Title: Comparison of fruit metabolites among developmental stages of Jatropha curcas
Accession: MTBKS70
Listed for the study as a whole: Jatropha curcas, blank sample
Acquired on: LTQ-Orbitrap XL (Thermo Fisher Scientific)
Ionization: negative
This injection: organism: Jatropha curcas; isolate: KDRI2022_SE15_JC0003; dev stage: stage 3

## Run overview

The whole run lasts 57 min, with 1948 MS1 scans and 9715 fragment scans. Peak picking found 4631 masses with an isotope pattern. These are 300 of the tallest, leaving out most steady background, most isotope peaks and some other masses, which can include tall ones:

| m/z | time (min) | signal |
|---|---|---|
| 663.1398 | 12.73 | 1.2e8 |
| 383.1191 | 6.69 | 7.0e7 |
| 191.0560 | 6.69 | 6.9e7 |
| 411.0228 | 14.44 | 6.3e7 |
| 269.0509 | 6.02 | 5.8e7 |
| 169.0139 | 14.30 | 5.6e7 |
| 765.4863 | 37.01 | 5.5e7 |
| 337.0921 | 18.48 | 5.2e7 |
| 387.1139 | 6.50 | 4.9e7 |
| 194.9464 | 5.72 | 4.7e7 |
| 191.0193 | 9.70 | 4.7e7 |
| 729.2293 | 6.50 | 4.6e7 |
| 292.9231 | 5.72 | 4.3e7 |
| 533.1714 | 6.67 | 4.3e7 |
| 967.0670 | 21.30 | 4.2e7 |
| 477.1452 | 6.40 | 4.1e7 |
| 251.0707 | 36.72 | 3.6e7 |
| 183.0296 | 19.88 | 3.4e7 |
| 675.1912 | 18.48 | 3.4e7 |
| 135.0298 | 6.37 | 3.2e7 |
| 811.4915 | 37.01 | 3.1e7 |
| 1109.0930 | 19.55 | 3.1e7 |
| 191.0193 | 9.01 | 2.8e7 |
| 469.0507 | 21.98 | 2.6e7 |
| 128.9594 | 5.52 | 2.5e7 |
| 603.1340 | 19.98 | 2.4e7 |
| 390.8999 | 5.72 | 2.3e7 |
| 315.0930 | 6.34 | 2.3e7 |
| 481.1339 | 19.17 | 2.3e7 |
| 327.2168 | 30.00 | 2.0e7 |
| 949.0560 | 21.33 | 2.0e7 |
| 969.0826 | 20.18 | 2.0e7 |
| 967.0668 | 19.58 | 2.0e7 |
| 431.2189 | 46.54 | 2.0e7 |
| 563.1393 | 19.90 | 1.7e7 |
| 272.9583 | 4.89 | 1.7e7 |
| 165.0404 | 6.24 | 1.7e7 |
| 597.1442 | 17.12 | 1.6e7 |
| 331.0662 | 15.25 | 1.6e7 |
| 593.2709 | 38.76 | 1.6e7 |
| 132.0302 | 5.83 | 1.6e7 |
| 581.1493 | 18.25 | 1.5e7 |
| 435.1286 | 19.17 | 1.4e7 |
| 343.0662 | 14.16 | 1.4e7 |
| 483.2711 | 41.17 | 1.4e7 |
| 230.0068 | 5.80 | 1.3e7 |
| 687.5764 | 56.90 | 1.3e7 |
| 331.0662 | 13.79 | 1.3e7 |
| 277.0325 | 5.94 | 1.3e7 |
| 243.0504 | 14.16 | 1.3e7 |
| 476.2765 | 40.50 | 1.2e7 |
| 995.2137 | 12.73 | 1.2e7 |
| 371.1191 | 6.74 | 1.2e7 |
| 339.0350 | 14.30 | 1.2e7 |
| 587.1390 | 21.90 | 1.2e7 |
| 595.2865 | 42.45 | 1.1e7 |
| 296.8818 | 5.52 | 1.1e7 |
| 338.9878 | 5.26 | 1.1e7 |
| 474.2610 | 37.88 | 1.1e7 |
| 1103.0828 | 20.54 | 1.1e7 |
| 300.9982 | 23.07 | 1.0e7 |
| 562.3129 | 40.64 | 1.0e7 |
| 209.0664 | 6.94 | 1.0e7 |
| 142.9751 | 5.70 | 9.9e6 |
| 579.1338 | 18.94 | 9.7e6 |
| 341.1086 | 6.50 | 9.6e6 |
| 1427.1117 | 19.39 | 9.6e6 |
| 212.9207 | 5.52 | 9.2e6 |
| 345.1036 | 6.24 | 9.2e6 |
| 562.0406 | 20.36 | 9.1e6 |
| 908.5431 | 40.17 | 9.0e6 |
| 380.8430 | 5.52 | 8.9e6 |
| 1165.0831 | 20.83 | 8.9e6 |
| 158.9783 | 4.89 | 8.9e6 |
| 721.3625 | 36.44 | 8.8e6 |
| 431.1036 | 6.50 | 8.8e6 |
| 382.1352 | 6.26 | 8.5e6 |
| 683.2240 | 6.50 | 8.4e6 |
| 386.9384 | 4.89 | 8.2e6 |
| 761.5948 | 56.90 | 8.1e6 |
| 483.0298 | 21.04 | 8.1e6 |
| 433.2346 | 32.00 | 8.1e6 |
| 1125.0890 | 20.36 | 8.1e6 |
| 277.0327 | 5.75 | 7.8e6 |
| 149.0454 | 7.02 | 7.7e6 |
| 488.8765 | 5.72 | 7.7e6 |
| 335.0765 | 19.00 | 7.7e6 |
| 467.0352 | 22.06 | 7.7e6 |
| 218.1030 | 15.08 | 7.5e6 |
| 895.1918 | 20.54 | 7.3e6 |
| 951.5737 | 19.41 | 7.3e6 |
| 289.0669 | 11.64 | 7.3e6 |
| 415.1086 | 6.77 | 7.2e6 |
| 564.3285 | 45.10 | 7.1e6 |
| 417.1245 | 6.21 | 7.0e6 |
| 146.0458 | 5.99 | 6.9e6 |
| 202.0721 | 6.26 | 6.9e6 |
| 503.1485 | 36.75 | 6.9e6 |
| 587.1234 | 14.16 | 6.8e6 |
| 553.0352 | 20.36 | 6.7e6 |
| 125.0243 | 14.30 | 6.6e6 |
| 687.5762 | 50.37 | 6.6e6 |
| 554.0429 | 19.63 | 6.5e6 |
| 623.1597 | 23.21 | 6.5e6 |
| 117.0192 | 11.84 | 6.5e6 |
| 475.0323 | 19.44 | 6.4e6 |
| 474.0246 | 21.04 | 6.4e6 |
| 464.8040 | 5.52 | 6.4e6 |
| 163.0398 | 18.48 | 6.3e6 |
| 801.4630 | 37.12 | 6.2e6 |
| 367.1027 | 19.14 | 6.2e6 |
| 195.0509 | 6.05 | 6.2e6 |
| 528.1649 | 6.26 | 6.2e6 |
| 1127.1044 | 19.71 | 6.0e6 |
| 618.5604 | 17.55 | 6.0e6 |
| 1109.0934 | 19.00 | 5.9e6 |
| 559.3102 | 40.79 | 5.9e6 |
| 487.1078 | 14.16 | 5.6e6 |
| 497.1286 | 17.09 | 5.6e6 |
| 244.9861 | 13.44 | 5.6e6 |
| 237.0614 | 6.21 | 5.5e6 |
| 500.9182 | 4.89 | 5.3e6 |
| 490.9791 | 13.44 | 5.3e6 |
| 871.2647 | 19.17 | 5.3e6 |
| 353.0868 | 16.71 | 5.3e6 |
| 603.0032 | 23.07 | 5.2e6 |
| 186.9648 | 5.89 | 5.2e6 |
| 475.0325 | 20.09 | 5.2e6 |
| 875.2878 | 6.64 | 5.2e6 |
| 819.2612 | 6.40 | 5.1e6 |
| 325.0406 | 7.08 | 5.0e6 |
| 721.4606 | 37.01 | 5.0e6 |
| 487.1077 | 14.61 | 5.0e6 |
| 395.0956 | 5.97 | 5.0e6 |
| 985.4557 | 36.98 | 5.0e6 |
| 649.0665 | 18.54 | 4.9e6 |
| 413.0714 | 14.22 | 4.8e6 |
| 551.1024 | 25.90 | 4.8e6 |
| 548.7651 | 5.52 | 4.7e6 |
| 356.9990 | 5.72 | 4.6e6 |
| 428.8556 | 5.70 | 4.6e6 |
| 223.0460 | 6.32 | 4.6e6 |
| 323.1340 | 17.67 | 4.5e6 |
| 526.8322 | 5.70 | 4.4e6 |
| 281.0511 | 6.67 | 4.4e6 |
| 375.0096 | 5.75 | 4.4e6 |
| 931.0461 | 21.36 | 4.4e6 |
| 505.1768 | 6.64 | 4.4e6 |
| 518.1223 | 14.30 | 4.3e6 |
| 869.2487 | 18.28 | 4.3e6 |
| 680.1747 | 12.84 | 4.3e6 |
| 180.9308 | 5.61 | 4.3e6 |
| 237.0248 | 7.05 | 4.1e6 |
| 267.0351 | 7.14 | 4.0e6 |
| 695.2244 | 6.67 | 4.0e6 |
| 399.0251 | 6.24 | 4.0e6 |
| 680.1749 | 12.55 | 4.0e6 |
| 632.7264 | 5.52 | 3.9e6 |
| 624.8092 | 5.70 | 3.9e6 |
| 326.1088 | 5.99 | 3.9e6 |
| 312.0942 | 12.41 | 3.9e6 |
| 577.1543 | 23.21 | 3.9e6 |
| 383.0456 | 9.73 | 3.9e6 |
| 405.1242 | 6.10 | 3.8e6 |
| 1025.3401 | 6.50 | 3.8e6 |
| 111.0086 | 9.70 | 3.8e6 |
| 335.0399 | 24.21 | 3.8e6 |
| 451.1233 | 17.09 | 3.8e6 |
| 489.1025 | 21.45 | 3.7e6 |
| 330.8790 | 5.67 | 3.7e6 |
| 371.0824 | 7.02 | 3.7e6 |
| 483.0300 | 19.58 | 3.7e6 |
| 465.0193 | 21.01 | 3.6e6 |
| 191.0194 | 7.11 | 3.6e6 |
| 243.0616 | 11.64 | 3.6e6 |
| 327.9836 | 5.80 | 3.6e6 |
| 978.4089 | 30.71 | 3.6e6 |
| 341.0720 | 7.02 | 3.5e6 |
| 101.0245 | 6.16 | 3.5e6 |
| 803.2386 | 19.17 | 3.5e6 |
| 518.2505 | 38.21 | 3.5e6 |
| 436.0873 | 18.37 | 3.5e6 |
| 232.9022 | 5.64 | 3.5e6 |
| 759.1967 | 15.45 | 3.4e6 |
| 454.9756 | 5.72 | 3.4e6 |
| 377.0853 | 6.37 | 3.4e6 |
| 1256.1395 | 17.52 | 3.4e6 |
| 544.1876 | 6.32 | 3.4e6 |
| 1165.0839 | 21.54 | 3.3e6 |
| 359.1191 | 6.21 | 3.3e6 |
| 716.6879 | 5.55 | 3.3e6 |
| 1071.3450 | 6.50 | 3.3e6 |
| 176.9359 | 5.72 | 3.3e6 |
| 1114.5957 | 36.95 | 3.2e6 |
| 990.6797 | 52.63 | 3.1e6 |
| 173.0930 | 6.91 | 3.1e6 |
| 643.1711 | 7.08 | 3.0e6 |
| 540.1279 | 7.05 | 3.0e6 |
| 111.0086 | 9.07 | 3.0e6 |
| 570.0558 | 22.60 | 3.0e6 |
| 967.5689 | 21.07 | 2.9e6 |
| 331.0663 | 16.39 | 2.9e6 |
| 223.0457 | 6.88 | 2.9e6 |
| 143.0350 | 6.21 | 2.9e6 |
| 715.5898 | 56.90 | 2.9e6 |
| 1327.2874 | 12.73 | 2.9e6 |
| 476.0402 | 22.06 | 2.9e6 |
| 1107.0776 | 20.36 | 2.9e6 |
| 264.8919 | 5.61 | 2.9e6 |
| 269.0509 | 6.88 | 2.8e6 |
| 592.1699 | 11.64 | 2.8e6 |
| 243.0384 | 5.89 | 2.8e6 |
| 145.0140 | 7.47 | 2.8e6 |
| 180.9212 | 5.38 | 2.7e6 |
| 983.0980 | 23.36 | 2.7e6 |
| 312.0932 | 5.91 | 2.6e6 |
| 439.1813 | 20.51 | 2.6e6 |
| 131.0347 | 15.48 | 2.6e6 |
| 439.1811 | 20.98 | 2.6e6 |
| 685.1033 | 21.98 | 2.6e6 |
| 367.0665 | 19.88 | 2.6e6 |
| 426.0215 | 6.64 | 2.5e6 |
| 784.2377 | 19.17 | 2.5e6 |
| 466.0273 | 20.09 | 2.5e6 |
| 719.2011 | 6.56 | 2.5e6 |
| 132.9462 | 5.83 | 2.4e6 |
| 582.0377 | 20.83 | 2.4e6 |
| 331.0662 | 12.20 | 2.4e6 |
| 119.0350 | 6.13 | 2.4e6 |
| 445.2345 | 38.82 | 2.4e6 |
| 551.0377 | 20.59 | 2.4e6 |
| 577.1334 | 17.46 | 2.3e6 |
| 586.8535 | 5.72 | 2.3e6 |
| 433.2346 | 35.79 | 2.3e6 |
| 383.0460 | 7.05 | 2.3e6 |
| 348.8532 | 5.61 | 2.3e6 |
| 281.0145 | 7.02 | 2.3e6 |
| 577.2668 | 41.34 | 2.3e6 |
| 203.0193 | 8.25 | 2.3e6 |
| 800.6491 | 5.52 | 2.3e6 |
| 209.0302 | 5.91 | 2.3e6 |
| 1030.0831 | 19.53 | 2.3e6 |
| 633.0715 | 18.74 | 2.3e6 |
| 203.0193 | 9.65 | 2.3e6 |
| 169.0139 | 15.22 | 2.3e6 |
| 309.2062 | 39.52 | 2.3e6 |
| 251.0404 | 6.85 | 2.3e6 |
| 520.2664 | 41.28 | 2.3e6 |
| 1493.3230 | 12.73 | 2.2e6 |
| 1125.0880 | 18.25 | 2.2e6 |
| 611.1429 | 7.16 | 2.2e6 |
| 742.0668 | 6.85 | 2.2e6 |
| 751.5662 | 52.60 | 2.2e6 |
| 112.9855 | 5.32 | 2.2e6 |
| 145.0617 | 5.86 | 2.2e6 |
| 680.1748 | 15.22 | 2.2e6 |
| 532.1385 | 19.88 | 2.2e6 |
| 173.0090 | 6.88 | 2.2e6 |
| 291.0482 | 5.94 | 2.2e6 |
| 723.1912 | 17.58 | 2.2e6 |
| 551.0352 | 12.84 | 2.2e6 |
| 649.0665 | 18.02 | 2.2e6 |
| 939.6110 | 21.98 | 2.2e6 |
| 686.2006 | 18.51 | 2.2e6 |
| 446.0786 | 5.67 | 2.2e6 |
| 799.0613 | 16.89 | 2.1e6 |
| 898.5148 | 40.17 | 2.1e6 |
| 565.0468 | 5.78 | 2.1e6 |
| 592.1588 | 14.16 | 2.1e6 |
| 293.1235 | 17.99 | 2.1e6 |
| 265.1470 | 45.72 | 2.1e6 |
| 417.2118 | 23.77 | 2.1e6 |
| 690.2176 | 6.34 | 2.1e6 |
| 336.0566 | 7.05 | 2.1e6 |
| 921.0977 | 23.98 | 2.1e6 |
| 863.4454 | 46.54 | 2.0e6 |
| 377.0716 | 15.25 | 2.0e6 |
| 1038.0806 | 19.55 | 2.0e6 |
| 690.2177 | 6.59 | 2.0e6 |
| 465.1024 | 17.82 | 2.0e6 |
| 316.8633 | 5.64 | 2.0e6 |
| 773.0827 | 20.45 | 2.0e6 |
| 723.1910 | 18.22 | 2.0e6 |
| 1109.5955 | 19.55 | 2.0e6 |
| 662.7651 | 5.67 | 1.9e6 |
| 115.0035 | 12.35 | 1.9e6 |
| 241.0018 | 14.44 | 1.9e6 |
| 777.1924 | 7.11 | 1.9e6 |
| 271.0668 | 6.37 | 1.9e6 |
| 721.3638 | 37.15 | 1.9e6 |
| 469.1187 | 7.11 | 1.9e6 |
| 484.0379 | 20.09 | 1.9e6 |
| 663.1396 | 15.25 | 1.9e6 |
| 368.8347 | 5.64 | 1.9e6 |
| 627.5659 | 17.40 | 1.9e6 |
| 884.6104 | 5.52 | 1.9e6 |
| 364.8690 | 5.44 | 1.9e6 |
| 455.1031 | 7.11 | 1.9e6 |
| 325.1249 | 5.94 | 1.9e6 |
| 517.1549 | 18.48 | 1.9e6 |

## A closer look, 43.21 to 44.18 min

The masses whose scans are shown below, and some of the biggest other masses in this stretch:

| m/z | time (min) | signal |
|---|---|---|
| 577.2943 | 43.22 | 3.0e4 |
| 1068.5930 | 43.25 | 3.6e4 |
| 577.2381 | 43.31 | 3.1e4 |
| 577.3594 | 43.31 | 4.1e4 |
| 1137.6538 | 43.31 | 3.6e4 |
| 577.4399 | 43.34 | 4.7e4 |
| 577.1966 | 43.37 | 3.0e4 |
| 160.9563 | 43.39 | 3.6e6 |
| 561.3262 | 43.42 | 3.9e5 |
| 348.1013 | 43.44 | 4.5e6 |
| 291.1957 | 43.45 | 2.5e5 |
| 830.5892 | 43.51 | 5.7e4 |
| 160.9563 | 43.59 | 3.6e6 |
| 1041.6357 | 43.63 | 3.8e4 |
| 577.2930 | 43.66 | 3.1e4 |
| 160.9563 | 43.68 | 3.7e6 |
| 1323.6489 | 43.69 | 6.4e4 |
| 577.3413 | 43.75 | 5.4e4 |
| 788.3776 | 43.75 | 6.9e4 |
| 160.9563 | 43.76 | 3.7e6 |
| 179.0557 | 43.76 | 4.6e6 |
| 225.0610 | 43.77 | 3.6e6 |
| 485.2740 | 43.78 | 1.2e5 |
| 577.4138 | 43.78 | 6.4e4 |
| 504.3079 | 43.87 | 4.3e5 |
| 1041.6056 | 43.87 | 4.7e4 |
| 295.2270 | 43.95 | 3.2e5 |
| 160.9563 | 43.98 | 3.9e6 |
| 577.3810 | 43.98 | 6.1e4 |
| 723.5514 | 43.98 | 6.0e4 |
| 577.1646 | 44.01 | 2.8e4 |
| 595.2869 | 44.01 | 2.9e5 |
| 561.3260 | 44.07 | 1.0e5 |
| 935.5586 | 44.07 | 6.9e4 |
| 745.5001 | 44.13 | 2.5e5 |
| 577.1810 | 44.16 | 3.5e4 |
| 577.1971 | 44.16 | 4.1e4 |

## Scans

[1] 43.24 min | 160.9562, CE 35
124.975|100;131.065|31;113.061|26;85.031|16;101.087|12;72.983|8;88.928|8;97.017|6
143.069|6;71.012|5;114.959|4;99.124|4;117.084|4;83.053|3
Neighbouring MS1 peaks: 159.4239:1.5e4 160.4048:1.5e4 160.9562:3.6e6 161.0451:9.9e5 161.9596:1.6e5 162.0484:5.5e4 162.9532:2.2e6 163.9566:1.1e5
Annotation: Composition C6H3Cl2O-; not identified further. A better scan would help confirm this. Much of the strong signal is not assigned to this ion.

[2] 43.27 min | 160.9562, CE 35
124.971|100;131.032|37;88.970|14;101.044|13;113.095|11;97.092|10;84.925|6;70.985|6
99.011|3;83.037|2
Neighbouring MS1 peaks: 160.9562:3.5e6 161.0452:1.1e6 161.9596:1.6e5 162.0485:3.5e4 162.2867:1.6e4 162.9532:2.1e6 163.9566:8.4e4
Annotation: Composition C6H3Cl2O-; not identified further. A better scan would help confirm this. Much of the strong signal is not assigned to this ion.

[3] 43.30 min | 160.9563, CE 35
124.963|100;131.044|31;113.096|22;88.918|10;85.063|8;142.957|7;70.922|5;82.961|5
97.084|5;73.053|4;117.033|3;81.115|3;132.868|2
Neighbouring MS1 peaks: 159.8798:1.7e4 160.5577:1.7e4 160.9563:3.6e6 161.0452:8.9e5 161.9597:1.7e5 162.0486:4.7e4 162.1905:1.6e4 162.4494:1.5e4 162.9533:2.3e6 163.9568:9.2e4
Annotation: Composition C6H3Cl2O-; not identified further. A better scan would help confirm this. Much of the strong signal is not assigned to this ion.

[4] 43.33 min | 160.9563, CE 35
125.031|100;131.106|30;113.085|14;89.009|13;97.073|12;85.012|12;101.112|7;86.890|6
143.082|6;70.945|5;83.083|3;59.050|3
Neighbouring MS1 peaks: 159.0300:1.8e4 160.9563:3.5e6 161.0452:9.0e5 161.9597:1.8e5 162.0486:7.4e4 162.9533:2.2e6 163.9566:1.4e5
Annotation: Composition C6H3Cl2O-; not identified further. A better scan would help confirm this. Much of the strong signal is not assigned to this ion.

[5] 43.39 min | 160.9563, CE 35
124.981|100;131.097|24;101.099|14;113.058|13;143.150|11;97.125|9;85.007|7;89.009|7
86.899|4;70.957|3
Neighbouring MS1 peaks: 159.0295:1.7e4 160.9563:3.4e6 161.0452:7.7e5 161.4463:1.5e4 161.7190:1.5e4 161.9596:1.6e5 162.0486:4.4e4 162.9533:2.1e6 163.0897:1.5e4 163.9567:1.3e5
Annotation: Likely inorganic or metal-containing ion. A better scan would help confirm this.

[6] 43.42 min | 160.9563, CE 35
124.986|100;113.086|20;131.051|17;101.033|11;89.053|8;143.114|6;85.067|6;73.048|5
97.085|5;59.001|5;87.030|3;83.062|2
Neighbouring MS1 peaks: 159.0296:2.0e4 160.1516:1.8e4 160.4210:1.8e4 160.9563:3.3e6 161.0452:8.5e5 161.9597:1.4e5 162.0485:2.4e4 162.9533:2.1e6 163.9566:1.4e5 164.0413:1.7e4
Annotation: Composition C6H3Cl2O-; not identified further. A better scan would help confirm this. Much of the strong signal is not assigned to this ion.

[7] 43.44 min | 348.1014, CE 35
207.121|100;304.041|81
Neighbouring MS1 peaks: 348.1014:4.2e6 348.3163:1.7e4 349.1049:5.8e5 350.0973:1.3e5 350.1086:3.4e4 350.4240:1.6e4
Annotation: Tentative composition C16H18N3O4S-. A better scan would help confirm this. Much of the strong signal is not assigned to this ion.

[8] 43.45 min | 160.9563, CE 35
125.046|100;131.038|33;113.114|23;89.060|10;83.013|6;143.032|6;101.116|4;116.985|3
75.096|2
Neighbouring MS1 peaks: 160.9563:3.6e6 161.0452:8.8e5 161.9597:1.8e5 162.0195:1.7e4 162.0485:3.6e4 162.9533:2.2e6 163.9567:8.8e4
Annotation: Composition C6H3Cl2O-; not identified further. A better scan would help confirm this. Much of the strong signal is not assigned to this ion.

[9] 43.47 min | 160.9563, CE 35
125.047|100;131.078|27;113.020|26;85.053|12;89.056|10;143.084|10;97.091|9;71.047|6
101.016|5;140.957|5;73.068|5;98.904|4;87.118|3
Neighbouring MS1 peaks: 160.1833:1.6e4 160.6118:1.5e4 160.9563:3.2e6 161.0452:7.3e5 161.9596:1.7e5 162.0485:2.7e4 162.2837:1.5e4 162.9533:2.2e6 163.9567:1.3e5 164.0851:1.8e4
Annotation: Composition C6H3Cl2O-; not identified further. A better scan would help confirm this. Much of the strong signal is not assigned to this ion.

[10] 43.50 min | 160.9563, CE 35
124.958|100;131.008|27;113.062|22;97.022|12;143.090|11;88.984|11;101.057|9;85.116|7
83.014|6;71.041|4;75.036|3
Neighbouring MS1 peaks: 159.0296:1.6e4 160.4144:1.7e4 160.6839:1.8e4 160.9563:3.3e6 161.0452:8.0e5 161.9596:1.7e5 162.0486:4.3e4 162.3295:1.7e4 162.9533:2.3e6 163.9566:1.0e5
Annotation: Composition C6H3Cl2O-; not identified further. A better scan would help confirm this.

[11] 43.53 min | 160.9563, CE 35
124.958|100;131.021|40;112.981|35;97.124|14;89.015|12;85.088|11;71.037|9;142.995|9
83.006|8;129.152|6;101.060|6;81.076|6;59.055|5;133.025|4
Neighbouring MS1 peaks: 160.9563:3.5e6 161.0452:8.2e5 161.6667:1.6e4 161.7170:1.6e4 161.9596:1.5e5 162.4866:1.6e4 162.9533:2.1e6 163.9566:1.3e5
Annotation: Composition C6H3Cl2O-; not identified further. A better scan would help confirm this.

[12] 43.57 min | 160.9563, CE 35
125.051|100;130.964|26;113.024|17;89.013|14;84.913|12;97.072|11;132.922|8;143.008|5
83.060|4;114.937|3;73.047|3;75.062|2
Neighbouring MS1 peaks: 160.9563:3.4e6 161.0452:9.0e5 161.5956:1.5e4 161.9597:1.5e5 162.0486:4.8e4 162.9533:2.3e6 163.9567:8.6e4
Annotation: Composition C6H3Cl2O-; not identified further. A better scan would help confirm this. Much of the strong signal is not assigned to this ion.

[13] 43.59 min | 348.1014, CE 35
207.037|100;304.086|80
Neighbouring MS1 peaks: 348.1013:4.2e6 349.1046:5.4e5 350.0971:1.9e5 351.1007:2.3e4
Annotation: Tentatively Ampicillin, CC1(C)SC2C(NC(=O)C(N)c3ccccc3)C(=O)N2C1C(=O)O or a related isomer (C16H19N3O4S, [M-H]-). A better scan would help confirm this.

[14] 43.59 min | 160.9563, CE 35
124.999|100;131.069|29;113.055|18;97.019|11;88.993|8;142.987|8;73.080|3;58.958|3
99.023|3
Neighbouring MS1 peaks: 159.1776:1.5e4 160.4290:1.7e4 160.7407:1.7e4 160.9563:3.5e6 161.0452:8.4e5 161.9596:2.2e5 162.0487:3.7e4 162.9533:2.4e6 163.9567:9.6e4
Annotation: Composition C6H3Cl2O-; not identified further. A better scan would help confirm this. Much of the strong signal is not assigned to this ion.

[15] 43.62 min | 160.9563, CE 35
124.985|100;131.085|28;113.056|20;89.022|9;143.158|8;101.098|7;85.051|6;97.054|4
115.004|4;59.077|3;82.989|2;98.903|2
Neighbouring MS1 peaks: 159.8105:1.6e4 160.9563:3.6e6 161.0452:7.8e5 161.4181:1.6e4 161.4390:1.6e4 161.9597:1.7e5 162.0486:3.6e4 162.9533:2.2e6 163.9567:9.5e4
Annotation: Composition C6H3Cl2O-; not identified further. A better scan would help confirm this. Much of the strong signal is not assigned to this ion.

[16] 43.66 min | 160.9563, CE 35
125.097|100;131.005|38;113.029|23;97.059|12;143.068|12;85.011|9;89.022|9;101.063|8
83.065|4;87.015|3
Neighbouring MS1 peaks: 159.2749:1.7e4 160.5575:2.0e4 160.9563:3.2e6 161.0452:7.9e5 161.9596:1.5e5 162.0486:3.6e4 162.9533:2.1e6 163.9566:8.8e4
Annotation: Composition C6H3Cl2O-; not identified further. A better scan would help confirm this. Much of the strong signal is not assigned to this ion.

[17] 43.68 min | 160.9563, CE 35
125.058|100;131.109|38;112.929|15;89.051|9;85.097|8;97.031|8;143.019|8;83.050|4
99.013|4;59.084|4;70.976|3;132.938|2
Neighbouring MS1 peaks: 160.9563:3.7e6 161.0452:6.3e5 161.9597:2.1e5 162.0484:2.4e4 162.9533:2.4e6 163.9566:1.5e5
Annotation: Composition C6H3Cl2O-; not identified further. A better scan would help confirm this. Much of the strong signal is not assigned to this ion.

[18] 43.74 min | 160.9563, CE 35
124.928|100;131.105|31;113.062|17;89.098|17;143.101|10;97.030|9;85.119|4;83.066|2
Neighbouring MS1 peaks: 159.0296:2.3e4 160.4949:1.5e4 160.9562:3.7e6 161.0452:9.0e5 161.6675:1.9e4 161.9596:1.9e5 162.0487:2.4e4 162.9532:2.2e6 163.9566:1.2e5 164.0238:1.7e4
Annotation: Composition C6H3Cl2O-; not identified further. A better scan would help confirm this. Much of the strong signal is not assigned to this ion.

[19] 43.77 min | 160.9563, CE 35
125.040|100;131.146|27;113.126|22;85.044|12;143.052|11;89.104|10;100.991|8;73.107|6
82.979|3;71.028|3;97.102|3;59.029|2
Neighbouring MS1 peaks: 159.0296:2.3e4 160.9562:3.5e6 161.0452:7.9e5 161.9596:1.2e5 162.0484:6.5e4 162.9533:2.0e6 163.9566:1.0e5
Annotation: Composition C6H3Cl2O-; not identified further. A better scan would help confirm this. Much of the strong signal is not assigned to this ion.

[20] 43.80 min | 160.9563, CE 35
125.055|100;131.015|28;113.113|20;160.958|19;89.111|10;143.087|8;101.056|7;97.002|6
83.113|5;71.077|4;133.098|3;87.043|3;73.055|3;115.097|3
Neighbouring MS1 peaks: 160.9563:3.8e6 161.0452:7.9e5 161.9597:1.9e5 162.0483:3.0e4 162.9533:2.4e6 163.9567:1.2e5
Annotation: Composition C6H3Cl2O-; not identified further. A better scan would help confirm this. Much of the strong signal is not assigned to this ion.

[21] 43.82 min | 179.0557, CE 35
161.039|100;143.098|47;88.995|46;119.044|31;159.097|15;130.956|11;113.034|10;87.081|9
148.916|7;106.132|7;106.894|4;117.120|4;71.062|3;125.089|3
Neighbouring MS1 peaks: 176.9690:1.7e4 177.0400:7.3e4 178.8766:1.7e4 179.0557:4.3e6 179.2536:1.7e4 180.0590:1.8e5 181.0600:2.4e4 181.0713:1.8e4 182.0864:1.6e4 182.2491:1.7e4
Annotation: Tentative composition C6H11O6-. Another ion of the same compound would help confirm this. Much of the strong signal is not assigned to this ion.

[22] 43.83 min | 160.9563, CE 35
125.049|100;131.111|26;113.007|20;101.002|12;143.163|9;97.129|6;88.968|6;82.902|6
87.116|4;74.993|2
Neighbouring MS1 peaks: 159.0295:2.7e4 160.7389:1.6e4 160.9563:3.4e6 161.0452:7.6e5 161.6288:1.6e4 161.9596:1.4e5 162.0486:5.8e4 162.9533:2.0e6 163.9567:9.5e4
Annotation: Composition C6H3Cl2O-; not identified further. A better scan would help confirm this. Much of the strong signal is not assigned to this ion.

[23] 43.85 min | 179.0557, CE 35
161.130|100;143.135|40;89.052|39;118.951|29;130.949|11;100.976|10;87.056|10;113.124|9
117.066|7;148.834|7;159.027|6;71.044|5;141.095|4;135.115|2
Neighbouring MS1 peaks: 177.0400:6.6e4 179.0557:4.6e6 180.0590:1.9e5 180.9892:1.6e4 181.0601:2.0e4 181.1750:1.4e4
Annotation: Tentative composition C6H11O6-. Another ion of the same compound would help confirm this. Much of the strong signal is not assigned to this ion.

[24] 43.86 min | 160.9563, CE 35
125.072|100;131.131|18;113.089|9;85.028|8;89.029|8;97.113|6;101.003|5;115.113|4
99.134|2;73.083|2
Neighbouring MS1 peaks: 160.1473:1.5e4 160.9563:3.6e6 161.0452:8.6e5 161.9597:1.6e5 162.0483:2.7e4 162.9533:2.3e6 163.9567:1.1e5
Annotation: Tentative composition C6H3Cl2O-. A better scan would help confirm this. Much of the strong signal is not assigned to this ion.

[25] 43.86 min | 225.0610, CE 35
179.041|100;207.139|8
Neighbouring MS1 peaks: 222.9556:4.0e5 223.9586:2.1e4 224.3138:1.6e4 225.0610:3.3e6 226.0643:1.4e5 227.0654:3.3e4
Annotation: Tentative composition C7H13O8-. A better scan would help confirm this. Much of the strong signal is not assigned to this ion.

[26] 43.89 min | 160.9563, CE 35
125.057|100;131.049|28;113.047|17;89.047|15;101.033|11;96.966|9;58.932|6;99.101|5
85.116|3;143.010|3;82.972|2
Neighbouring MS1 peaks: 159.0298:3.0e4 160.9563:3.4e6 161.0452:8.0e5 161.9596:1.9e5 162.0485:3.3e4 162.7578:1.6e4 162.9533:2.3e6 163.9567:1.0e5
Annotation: Tentative composition C6H3Cl2O-. A better scan would help confirm this. Much of the strong signal is not assigned to this ion.

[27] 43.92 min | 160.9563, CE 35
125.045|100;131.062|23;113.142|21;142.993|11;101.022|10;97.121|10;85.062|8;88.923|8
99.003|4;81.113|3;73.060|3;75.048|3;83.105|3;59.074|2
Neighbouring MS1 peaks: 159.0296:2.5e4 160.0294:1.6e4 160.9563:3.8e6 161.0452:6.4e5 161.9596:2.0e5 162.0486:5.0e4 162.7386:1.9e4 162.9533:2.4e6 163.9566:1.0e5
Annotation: Tentative composition C6H3Cl2O-. A better scan would help confirm this. Much of the strong signal is not assigned to this ion.

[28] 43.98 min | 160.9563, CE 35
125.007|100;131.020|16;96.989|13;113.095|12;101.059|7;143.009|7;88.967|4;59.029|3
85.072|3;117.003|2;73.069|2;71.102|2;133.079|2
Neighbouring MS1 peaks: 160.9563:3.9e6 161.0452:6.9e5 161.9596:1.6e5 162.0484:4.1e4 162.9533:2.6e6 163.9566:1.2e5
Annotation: Tentative composition C6H3Cl2O-. A better scan would help confirm this. Much of the strong signal is not assigned to this ion.

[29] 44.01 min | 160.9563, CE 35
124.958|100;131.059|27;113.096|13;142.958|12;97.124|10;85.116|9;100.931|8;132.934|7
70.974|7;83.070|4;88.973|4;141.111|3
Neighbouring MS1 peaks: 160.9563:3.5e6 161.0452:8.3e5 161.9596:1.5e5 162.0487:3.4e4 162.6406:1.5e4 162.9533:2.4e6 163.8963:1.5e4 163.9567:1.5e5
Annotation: Tentative composition C6H3Cl2O-. A better scan would help confirm this. Much of the strong signal is not assigned to this ion.

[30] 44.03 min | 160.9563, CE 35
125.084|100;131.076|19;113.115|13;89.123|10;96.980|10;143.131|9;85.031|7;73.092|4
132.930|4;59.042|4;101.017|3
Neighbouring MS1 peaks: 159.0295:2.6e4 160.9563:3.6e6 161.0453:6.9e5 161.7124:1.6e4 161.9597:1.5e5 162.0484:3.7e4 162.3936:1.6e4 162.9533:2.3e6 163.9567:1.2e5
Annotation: Tentative composition C6H3Cl2O-. A better scan would help confirm this. Much of the strong signal is not assigned to this ion.

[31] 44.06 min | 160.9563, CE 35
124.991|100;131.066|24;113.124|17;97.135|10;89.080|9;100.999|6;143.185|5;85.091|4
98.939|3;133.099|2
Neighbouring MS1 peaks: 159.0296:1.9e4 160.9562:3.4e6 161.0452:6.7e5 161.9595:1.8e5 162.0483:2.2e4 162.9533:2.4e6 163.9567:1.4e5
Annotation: Composition C6H3Cl2O-; not identified further. A better scan would help confirm this. Much of the strong signal is not assigned to this ion.

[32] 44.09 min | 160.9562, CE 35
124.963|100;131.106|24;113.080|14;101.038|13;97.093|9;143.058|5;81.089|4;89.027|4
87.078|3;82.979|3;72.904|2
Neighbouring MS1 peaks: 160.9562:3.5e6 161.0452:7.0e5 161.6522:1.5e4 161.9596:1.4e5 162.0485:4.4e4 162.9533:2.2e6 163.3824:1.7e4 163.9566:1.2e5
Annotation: Composition C6H3Cl2O-; not identified further. A better scan would help confirm this. Much of the strong signal is not assigned to this ion.

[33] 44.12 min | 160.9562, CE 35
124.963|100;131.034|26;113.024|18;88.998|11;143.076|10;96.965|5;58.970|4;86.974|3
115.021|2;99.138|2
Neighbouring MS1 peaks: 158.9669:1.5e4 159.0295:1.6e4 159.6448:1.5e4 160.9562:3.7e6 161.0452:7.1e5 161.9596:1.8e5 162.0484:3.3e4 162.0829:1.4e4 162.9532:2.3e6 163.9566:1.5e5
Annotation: Composition C6H3Cl2O-; not identified further. A better scan would help confirm this. Much of the strong signal is not assigned to this ion.

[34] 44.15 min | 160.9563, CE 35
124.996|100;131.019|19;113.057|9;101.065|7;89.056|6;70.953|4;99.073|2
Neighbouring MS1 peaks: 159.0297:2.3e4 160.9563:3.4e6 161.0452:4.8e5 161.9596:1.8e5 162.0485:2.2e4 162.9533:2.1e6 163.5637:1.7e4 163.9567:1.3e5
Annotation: Composition C6H3Cl2O-; not identified further. A better scan would help confirm this. Much of the strong signal is not assigned to this ion.

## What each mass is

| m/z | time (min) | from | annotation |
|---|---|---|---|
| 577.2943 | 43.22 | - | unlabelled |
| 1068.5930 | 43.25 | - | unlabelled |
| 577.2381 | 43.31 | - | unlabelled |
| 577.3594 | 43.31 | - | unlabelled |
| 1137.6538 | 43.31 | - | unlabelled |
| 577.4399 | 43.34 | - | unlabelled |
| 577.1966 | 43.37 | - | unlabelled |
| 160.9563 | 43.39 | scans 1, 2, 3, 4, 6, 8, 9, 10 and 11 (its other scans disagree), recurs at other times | probably C6H3Cl2O- (the spectrum may be mixed) (perhaps background, or a peak's tail) |
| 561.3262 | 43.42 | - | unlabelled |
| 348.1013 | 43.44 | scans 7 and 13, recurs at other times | tentatively Ampicillin or an isomer, C16H19N3O4S [M-H]- (perhaps background, or a peak's tail) |
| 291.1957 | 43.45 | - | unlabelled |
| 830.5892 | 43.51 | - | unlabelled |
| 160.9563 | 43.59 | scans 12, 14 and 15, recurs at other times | probably C6H3Cl2O- (the spectrum may be mixed) (perhaps background, or a peak's tail) |
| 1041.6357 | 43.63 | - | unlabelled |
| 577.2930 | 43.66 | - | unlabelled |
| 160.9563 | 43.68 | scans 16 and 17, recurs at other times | probably C6H3Cl2O- (the spectrum may be mixed) (perhaps background, or a peak's tail) |
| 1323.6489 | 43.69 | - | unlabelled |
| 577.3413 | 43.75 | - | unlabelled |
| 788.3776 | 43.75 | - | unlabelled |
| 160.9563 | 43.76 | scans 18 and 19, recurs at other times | probably C6H3Cl2O- (the spectrum may be mixed) (perhaps background, or a peak's tail) |
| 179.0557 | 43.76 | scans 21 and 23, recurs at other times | tentatively C6H11O6- (the spectrum may be mixed) (perhaps background, or a peak's tail) |
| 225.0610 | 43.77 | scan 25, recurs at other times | tentatively C7H13O8- (the spectrum may be mixed) (perhaps background, or a peak's tail) |
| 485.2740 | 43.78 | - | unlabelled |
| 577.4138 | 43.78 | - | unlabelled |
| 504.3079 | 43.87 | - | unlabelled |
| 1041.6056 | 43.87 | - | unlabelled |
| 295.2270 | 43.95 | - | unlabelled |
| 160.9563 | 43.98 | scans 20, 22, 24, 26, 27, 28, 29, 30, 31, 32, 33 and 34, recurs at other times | probably C6H3Cl2O- (the spectrum may be mixed) (perhaps background, or a peak's tail) |
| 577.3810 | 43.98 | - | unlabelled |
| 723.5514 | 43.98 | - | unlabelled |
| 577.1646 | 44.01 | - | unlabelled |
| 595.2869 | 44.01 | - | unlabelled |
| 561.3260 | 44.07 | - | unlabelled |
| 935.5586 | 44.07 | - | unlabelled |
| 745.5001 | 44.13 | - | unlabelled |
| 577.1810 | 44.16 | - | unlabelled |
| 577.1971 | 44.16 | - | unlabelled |